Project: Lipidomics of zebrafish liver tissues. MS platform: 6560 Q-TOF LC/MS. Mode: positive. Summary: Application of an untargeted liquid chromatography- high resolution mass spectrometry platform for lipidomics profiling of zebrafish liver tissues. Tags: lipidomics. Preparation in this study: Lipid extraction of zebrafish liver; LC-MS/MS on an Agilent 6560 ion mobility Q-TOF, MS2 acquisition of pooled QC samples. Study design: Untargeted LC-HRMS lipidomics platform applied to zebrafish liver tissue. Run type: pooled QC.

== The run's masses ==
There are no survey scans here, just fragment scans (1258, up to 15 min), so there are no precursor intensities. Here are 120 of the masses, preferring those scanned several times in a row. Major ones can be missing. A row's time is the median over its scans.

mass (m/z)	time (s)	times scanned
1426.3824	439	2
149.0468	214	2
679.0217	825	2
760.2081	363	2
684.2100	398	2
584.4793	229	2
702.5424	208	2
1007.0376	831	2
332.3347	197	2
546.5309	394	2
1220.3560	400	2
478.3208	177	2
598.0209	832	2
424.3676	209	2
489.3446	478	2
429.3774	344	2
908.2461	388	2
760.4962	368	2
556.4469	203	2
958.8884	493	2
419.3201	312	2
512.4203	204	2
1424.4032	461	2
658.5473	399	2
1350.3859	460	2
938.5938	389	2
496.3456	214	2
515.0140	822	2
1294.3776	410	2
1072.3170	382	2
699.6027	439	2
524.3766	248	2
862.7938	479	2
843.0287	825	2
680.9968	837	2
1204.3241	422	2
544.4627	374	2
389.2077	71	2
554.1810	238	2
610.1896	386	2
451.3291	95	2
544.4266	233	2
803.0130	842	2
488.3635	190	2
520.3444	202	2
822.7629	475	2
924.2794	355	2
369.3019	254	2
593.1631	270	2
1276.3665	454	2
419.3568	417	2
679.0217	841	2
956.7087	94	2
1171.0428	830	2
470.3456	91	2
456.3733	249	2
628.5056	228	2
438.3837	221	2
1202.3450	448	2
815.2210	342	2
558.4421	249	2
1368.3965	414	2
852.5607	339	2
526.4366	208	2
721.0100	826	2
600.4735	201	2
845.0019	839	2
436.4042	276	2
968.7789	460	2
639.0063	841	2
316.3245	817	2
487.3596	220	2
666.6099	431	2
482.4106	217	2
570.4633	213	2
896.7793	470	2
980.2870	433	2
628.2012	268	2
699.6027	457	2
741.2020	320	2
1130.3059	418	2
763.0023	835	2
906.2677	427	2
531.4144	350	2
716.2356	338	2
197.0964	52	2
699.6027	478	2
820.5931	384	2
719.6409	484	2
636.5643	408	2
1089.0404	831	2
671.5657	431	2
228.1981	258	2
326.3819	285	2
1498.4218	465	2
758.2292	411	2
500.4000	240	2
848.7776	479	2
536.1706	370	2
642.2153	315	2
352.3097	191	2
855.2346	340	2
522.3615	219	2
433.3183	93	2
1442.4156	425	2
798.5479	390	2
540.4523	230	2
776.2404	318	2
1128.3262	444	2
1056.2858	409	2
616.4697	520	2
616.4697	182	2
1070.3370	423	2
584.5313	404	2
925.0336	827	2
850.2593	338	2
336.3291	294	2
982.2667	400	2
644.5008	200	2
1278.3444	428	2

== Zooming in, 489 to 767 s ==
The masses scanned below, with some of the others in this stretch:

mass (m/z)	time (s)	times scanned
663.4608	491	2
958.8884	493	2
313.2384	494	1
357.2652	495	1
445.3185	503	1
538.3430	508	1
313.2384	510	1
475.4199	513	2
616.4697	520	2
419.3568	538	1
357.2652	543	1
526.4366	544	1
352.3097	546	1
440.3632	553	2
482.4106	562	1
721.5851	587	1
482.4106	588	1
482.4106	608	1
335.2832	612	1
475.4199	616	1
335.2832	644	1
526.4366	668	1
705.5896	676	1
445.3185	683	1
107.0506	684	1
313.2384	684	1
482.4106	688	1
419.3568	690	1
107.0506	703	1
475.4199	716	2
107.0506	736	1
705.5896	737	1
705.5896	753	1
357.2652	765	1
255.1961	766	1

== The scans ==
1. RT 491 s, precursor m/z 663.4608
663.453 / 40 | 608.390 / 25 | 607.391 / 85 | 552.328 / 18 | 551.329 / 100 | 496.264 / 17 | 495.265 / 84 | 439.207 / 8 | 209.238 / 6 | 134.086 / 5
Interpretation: Likely Tris(2,4-di-tert-butylphenyl)phosphate, CC(C)(C)c1ccc(OP(=O)(Oc2ccc(C(C)(C)C)cc2C(C)(C)C)Oc2ccc(C(C)(C)C)cc2C(C)(C)C)c(C(C)(C)C)c1 (C42H63O4P, [M+H]+). Confidence 0.87.
Assigned peaks: 663.453 = C42H64O4P+ (precursor); 607.391 = C38H56O4P+ (C4H8 lost); 551.329 = C34H48O4P+ (C8H16 lost); 495.265 = C30H40O4P+ (C12H24 lost)
Ranked candidates for C42H63O4P [M+H]+: Tris(2,4-di-tert-butylphenyl)phosphate, CC(C)(C)c1ccc(OP(=O)(Oc2ccc(C(C)(C)C)cc2C(C)(C)C)Oc2ccc(C(C)(C)C)cc2C(C)(C)C)c(C(C)(C)C)c1 (0.87); none of these (0.13)

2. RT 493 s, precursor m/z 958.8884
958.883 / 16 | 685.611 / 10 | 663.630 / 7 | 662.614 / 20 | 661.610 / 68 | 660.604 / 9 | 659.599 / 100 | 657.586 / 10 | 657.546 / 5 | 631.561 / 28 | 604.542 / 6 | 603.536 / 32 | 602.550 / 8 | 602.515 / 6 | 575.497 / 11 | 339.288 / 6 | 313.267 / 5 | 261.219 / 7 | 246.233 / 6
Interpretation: Level 3: TG 58:3 | C61H112O6 | [M+NH4]+. Sum composition; the individual chains are not resolved.
Assigned peaks: 958.883 = C61H116NO6+ (precursor); 685.611 = C45H81O4+; 663.630 = C43H83O4+; 661.610 = C43H81O4+; 659.599 = C43H79O4+; 631.561 = C41H75O4+; 603.536 = C39H71O4+; 602.550 = C39H72NO3+; 602.515 = C38H68NO4+; 339.288 = C21H39O3+

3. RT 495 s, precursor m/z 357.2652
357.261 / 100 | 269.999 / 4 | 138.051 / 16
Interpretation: Ion formula probably C18H38NaO5+. Another ion of the same compound would help confirm this.

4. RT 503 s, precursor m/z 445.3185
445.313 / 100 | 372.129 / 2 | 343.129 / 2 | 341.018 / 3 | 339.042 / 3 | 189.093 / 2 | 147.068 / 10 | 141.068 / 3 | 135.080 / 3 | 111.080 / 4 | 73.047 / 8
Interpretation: Ion formula probably C22H46NaO7+. Another ion of the same compound would help confirm this.

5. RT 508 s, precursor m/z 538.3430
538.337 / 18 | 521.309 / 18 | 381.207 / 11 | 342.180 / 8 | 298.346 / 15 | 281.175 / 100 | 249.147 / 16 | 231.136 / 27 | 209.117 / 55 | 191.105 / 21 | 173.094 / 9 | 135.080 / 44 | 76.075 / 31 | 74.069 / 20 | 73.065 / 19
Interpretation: The ion is C29H48NO8+. Confidence 0.97. Class: Benzene and substituted derivatives.
Assigned peaks: 538.337 = C29H48NO8+ (precursor); 521.309 = C29H45O8+ (NH3 lost); 281.175 = C16H25O4+; 249.147 = C15H21O3+; 231.136 = C15H19O2+; 209.117 = C12H17O3+; 191.105 = C12H15O2+; 135.080 = C9H11O+; 73.065 = C4H9O+

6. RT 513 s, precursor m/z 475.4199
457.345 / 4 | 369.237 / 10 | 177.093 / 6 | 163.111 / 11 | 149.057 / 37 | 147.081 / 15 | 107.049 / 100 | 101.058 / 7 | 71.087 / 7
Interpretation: C31H55O3+; most likely C31H54O3 as [M+H]+. No structure assigned. Confidence 0.94. Class: Fatty Acyls.
Assigned peaks: 163.111 = C11H15O+; 147.081 = C10H11O+; 107.049 = C7H7O+; 71.087 = C5H11+
Ranked candidates for C31H54O3 [M+H]+: octadecyl 3-(3-tert-butyl-4-hydroxyphenyl)propanoate, CCCCCCCCCCCCCCCCCCOC(=O)CCc1ccc(O)c(C(C)(C)C)c1 (0.61); tetradecyl 3-(3,5-ditert-butyl-4-hydroxyphenyl)propanoate, CCCCCCCCCCCCCCOC(=O)CCc1cc(C(C)(C)C)c(O)c(C(C)(C)C)c1 (0.04); none of these (0.35)

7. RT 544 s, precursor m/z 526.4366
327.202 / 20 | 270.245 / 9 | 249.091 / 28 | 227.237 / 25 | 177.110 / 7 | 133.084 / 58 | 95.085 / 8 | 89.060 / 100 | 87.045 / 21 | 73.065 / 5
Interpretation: C27H60NO8+; most likely C27H56O8 as [M+NH4]+. No structure assigned. Confidence 0.95. Class: Organooxygen compounds.
Assigned peaks: 327.202 = C14H31O8+ (C13H29N lost); 227.237 = C15H31O+; 95.085 = C7H11+; 87.045 = C4H7O2+; 73.065 = C4H9O+
Ranked candidates for C27H56O8 [M+NH4]+: CCCCCCCCCCCCCOCCOCCOCCOCCOCCOCCOCCO (0.19); CCCCCCCCCCCC(C)OCCOCCOCCOCCOCCOCCOCCO (in silico) (0.10); none of these (0.71)

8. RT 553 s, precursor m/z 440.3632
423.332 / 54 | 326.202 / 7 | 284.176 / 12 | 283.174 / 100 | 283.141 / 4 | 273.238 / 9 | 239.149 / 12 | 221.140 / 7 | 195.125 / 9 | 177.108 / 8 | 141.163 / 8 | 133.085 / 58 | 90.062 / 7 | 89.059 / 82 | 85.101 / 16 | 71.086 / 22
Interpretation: [M+NH4]+ of C22H46O7; a weak lead is CCCCCCCCCCOCCOCCOCCOCCOCCOCCO or something close to it. Confidence 0.51. Class: Organooxygen compounds.
Assigned peaks: 423.332 = C22H47O7+ (NH3 lost); 283.174 = C12H27O7+ (C10H23N lost); 239.149 = C10H23O6+; 141.163 = C10H21+; 133.085 = C6H13O3+; 89.059 = C4H9O2+; 85.101 = C6H13+; 71.086 = C5H11+
Ranked candidates for C22H46O7 [M+NH4]+: CCCCCCCCCCOCCOCCOCCOCCOCCOCCO (0.42); CCCCCCCCC(C)OCCOCCOCCOCCOCCOCCO (in silico) (0.05); CCCCCC(CCC)COCCOCCOCCOCCOCCOCCO (0.05); none of these (0.48)

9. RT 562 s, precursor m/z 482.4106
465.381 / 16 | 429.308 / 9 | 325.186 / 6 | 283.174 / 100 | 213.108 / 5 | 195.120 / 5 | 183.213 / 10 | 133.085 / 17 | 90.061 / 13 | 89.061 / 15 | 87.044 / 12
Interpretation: C25H56NO7+; most likely C25H52O7 as [M+NH4]+. No structure assigned. Confidence 0.90.
Assigned peaks: 465.381 = C25H53O7+ (NH3 lost); 283.174 = C12H27O7+ (C13H29N lost); 87.044 = C4H7O2+
Ranked candidates for C25H52O7 [M+NH4]+: CCCCCCCCCCCCCOCCOCCOCCOCCOCCOCCO (0.19); CCCCCCCCCCCC(C)OCCOCCOCCOCCOCCOCCO (in silico) (0.10); none of these (0.71)

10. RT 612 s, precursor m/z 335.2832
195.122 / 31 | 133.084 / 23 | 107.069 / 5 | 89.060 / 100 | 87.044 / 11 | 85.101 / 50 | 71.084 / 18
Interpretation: C18H39O5+; most likely C18H38O5 as [M+H]+. No structure assigned. Confidence 0.96.
Assigned peaks: 195.122 = C8H19O5+ (C10H20 lost); 107.069 = C4H11O3+; 87.044 = C4H7O2+; 85.101 = C6H13+

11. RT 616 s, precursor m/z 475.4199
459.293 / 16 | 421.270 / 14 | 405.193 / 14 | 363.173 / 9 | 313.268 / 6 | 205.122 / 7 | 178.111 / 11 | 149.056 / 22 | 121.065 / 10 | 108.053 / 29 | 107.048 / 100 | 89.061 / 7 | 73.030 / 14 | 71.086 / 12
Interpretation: The ion is C31H55O3+. A better scan would help confirm this. Much of the strong signal is not assigned to this ion.

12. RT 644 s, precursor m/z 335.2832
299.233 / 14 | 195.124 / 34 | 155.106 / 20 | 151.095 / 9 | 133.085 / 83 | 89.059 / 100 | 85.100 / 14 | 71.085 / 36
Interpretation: C18H39O5+; most likely C18H38O5 as [M+H]+. No structure assigned. Confidence 0.95. Class: Organooxygen compounds.
Assigned peaks: 195.124 = C8H19O5+ (C10H20 lost); 155.106 = C9H15O2+; 151.095 = C6H15O4+ (C12H24O lost); 71.085 = C5H11+
Ranked candidates for C18H38O5 [M+H]+: 2-[2-[2-(2-decoxyethoxy)ethoxy]ethoxy]ethanol, CCCCCCCCCCOCCOCCOCCOCCO (0.26); 2-[2-[2-[2-(8-methylnonoxy)ethoxy]ethoxy]ethoxy]ethanol, CC(C)CCCCCCCOCCOCCOCCOCCO (0.04); 2-[2-[2-[2-(3-methylnonoxy)ethoxy]ethoxy]ethoxy]ethanol, CCCCCCC(C)CCOCCOCCOCCOCCO (0.03); none of these (0.67)

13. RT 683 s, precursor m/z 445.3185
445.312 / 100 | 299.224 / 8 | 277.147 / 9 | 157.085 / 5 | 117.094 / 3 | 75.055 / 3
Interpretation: The ion is C22H46NaO7+. Another ion of the same compound would help confirm this.

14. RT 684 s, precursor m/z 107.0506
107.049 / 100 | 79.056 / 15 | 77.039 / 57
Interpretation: The ion is C7H7O+. May be an in-source fragment. Confidence 1.00.
Assigned peaks: 107.049 = C7H7O+ (precursor); 77.039 = C6H5+ (CH2O lost)

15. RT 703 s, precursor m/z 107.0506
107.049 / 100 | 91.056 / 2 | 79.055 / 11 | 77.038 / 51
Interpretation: The ion is C7H7O+. May be an in-source fragment. Confidence 1.00.
Assigned peaks: 107.049 = C7H7O+ (precursor); 79.055 = C6H7+ (CO lost); 77.038 = C6H5+ (CH2O lost)

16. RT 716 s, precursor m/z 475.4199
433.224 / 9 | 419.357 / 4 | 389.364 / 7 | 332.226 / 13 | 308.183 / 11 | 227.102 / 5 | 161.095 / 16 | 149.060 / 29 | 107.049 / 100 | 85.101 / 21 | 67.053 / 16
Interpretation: [M+H]+ of C31H54O3; a weak lead is octadecyl 3-(3-tert-butyl-4-hydroxyphenyl)propanoate, CCCCCCCCCCCCCCCCCCOC(=O)CCc1ccc(O)c(C(C)(C)C)c1 or something close to it. Confidence 0.50. Class: Fatty Acyls.
Assigned peaks: 161.095 = C11H13O+; 149.060 = C9H9O2+; 107.049 = C7H7O+; 85.101 = C6H13+; 67.053 = C5H7+
Ranked candidates for C31H54O3 [M+H]+: octadecyl 3-(3-tert-butyl-4-hydroxyphenyl)propanoate, CCCCCCCCCCCCCCCCCCOC(=O)CCc1ccc(O)c(C(C)(C)C)c1 (0.34); tetradecyl 3-(3,5-ditert-butyl-4-hydroxyphenyl)propanoate, CCCCCCCCCCCCCCOC(=O)CCc1cc(C(C)(C)C)c(O)c(C(C)(C)C)c1 (0.04); none of these (0.62)

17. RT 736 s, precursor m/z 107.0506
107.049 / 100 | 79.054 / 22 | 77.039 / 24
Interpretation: The ion is C7H7O+. Confidence 1.00.
Assigned peaks: 107.049 = C7H7O+ (precursor); 79.054 = C6H7+ (CO lost); 77.039 = C6H5+ (CH2O lost)

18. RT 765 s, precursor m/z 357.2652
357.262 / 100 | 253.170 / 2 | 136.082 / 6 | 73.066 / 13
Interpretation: The ion is C18H38NaO5+. Another ion of the same compound would help confirm this.

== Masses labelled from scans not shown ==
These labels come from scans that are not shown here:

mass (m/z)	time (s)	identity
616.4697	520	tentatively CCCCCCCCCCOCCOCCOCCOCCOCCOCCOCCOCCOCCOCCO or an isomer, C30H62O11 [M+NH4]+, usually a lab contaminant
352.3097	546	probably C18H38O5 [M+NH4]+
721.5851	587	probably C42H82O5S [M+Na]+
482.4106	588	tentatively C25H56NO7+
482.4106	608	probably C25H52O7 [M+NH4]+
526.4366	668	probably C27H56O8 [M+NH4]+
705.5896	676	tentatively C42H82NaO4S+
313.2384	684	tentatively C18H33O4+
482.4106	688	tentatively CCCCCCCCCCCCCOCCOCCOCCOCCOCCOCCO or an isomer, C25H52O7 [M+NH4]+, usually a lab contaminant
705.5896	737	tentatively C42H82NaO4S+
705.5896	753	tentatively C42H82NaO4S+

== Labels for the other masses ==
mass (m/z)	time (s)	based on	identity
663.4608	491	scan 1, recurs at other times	likely Tris(2,4-di-tert-butylphenyl)phosphate, C42H63O4P [M+H]+, usually a lab contaminant (perhaps background, or a peak's tail)
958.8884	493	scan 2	TG 58:3, C61H112O6 [M+NH4]+
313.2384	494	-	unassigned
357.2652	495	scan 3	tentatively C18H38NaO5+
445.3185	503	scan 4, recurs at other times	tentatively C22H46NaO7+ (perhaps background, or a peak's tail)
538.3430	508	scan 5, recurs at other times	C29H48NO8+ (perhaps background, or a peak's tail)
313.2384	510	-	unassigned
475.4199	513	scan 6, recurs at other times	probably C31H54O3 [M+H]+ (perhaps background, or a peak's tail)
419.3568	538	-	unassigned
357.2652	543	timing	probably [M+Na]+ of the molecule that gives 352.3097 (C18H38O5)
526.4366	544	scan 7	probably C27H56O8 [M+NH4]+
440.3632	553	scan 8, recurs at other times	tentatively CCCCCCCCCCOCCOCCOCCOCCOCCOCCO or an isomer, C22H46O7 [M+NH4]+, usually a lab contaminant (perhaps background, or a peak's tail)
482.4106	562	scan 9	probably C25H52O7 [M+NH4]+
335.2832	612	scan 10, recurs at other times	probably C18H38O5 [M+H]+ (perhaps background, or a peak's tail)
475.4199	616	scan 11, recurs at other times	probably C31H55O3+ (the spectrum may be mixed) (perhaps background, or a peak's tail)
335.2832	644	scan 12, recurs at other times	probably C18H38O5 [M+H]+ (perhaps background, or a peak's tail)
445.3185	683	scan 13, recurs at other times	probably C22H46NaO7+ (perhaps background, or a peak's tail)
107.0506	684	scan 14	C7H7O+
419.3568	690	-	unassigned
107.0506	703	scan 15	C7H7O+
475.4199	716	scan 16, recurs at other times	tentatively octadecyl 3-(3-tert-butyl-4-hydroxyphenyl)propanoate or an isomer, C31H54O3 [M+H]+, usually a lab contaminant (perhaps background, or a peak's tail)
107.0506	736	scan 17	C7H7O+
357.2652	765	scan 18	probably C18H38NaO5+
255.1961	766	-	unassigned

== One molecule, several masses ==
- At 546 s, 2 masses probably come from one molecule, C18H38O5: 352.3097 [M+NH4]+ and 357.2652 [M+Na]+.